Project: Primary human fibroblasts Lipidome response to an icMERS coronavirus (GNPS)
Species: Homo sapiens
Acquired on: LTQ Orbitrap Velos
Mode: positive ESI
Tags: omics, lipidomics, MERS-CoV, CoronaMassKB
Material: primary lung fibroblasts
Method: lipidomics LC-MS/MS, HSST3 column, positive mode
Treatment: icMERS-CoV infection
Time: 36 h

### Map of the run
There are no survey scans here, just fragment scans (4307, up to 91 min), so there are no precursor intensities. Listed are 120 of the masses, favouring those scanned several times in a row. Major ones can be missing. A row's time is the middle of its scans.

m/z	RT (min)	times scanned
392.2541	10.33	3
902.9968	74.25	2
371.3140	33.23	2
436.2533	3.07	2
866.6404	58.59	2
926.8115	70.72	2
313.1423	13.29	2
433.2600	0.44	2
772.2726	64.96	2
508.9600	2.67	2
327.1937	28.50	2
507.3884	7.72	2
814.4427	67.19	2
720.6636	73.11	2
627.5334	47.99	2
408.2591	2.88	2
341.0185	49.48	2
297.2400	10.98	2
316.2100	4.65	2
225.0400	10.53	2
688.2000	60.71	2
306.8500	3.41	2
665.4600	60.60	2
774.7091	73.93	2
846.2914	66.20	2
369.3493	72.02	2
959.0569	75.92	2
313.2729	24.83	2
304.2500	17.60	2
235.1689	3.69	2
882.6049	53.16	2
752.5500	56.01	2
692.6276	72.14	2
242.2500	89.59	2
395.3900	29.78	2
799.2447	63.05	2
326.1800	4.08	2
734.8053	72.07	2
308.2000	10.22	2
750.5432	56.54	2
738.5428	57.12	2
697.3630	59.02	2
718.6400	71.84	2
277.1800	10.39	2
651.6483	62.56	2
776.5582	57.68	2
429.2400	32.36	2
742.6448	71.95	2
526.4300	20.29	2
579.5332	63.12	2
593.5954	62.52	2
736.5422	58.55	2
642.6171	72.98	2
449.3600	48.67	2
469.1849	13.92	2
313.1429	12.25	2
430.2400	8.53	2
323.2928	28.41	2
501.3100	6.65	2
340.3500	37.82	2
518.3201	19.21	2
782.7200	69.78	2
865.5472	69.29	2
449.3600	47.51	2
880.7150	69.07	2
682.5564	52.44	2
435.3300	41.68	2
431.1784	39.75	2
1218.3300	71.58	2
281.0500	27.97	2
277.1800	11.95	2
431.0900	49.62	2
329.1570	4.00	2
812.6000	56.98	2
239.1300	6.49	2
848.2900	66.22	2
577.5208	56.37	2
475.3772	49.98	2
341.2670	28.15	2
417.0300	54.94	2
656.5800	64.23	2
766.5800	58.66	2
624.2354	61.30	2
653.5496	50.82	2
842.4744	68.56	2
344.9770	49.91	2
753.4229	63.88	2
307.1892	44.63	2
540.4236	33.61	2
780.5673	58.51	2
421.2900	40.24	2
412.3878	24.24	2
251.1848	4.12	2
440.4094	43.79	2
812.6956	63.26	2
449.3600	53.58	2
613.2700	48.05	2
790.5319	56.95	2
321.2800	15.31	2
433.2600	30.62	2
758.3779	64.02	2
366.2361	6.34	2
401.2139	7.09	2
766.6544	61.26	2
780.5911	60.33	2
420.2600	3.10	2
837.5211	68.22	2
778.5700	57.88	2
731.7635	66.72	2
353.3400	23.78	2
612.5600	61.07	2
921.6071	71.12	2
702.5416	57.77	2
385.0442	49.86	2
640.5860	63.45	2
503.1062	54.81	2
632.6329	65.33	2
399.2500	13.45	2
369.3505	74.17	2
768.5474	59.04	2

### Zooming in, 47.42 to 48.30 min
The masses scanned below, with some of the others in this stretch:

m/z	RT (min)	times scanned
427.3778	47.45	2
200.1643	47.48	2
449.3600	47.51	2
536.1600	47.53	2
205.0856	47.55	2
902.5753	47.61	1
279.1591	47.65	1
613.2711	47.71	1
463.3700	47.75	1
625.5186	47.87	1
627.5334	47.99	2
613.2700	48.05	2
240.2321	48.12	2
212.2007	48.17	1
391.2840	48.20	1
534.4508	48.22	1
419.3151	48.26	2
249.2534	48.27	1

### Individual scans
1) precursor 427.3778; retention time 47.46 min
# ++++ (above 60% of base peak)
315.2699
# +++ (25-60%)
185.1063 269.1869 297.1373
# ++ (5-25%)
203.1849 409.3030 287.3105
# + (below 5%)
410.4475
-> Composition C26H51O4+; not identified further. This scan alone may not settle the call. Some main peaks are unassigned, so the spectrum may be mixed.

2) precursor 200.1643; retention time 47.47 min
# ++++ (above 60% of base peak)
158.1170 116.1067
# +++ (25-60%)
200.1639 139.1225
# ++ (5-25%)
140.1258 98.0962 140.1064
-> Precursor loses C3H6 to 158.1170. C11H22NO2+; most likely C11H21NO2 as [M+H]+. No structure assigned. (p = 0.74)

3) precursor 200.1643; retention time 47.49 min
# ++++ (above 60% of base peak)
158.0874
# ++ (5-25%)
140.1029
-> Composition C11H22NO2+; not identified further. This scan alone may not settle the call. Some main peaks are unassigned, so the spectrum may be mixed.

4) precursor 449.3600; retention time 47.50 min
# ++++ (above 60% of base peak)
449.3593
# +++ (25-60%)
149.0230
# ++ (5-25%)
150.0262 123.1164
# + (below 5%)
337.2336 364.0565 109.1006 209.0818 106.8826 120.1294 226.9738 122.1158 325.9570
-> Composition C26H50NaO4+; not identified further. This ion alone may not settle the call.

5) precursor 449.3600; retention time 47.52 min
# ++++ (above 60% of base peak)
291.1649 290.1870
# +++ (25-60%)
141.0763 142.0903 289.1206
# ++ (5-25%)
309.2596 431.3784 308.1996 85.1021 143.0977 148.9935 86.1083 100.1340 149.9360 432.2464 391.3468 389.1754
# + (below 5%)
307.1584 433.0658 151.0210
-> Composition C26H50NaO4+; not identified further. This ion alone may not settle the call. Some main peaks are unassigned, so the spectrum may be mixed.

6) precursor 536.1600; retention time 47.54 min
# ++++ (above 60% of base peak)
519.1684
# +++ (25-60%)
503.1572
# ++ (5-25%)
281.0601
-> Likely siloxane background ion. This scan alone may not settle the call. (p = 0.93)

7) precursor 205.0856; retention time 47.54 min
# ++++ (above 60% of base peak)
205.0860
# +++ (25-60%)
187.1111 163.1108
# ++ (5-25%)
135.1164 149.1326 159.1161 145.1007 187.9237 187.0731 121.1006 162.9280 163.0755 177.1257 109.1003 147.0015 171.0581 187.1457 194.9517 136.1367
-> Precursor loses C2H2O to 163.0755. Assigned product ions: 187.0731 C12H11O2+, 121.1006 C9H13+. Tentative composition C12H13O3+.

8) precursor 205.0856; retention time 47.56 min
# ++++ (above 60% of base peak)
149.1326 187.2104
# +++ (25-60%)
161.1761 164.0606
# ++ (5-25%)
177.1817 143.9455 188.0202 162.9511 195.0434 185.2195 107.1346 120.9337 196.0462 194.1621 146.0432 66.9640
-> Composition C12H13O3+; not identified further. This scan alone may not settle the call. Some main peaks are unassigned, so the spectrum may be mixed.

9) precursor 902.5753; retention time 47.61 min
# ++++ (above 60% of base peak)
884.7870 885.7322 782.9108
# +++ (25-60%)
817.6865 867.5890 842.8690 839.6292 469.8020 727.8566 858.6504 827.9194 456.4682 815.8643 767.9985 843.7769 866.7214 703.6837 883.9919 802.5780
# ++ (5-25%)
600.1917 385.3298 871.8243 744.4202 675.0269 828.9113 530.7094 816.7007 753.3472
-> Tentative composition C47H85NO13P+. This ion alone may not settle the call. Some main peaks are unassigned, so the spectrum may be mixed.

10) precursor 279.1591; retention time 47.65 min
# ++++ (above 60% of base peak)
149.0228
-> Tentatively Dibutyl phthalate, CCCCOC(=O)c1ccccc1C(=O)OCCCC or a related isomer (C16H22O4, [M+H]+). (p = 0.52)

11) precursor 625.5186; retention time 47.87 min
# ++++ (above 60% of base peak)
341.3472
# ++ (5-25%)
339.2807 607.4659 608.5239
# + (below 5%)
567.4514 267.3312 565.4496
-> Composition C41H69O4+; not identified further. This scan alone may not settle the call. Some main peaks are unassigned, so the spectrum may be mixed.

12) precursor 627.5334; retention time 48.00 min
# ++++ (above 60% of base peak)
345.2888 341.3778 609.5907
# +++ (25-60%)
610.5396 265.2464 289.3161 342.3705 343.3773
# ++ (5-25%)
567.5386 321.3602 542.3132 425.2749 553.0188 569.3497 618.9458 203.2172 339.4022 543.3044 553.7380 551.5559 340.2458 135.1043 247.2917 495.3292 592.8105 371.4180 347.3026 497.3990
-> Composition C41H71O4+; not identified further. This scan alone may not settle the call. Some main peaks are unassigned, so the spectrum may be mixed.

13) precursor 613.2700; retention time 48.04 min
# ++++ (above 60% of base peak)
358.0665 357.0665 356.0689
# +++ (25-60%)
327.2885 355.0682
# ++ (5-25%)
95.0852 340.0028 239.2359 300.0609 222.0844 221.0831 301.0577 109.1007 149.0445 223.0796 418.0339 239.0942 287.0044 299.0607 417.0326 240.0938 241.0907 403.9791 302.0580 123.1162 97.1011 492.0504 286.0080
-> Small ions: 109.1007 C8H13+, 97.1011 C7H13+, 95.0852 C7H11+. Formula: undetermined. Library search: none.

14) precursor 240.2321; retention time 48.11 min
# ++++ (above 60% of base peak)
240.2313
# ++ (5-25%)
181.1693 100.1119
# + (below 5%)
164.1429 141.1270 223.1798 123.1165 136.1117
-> Tentative composition C15H30NO+.

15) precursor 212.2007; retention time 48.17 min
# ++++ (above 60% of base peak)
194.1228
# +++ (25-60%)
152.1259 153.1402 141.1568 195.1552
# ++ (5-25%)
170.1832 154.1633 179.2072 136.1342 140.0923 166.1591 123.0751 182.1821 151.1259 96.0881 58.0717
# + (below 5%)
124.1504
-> Precursor loses C2H6O to 166.1591. Small ions: 166.1591 C11H20N+. Formula: undetermined. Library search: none.

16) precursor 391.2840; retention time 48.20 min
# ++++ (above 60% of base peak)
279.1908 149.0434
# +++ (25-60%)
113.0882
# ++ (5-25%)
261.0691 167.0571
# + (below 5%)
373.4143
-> Tentative composition C24H39O4+. This scan alone may not settle the call. Some main peaks are unassigned, so the spectrum may be mixed.

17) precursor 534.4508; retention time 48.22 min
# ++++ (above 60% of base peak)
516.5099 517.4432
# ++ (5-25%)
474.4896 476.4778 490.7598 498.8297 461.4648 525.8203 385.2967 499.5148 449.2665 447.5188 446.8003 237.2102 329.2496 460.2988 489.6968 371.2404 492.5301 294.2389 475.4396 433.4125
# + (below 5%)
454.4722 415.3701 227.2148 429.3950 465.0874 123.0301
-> Tentative composition C33H60NO4+. This scan alone may not settle the call.

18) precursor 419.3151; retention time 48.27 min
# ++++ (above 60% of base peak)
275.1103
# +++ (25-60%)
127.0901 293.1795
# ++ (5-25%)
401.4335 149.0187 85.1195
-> Composition C26H43O4+; not identified further. This scan alone may not settle the call. Some main peaks are unassigned, so the spectrum may be mixed.

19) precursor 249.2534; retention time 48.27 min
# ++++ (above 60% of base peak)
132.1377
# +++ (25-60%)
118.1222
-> Small ions: 132.1377 C7H18NO+, 118.1222 C6H16NO+. Formula: undetermined. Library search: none.

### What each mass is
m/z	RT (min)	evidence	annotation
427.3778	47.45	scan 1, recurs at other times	probably C26H51O4+ (the spectrum may be mixed) (perhaps background, or a peak's tail)
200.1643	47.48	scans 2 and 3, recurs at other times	probably C11H21NO2 [M+H]+ (perhaps background, or a peak's tail)
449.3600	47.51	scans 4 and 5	probably C26H50NaO4+
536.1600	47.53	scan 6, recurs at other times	probably a siloxane background ion (perhaps background, or a peak's tail)
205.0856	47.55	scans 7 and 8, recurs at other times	tentatively C12H13O3+ (perhaps background, or a peak's tail)
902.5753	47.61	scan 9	tentatively C47H85NO13P+ (the spectrum may be mixed)
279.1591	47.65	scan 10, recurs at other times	tentatively Dibutyl phthalate or an isomer, C16H22O4 [M+H]+, usually a lab contaminant (perhaps background, or a peak's tail)
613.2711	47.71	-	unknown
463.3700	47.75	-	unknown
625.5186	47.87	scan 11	probably C41H69O4+ (the spectrum may be mixed)
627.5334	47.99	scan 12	probably C41H71O4+ (the spectrum may be mixed)
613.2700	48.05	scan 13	unknown
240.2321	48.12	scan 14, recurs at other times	tentatively C15H30NO+ (perhaps background, or a peak's tail)
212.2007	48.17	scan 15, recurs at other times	unknown (perhaps background, or a peak's tail)
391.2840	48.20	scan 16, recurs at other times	tentatively C24H39O4+ (the spectrum may be mixed) (perhaps background, or a peak's tail)
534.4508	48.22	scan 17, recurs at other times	tentatively C33H60NO4+ (perhaps background, or a peak's tail)
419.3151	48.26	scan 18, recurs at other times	probably C26H43O4+ (the spectrum may be mixed) (perhaps background, or a peak's tail)
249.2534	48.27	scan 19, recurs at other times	unknown (perhaps background, or a peak's tail)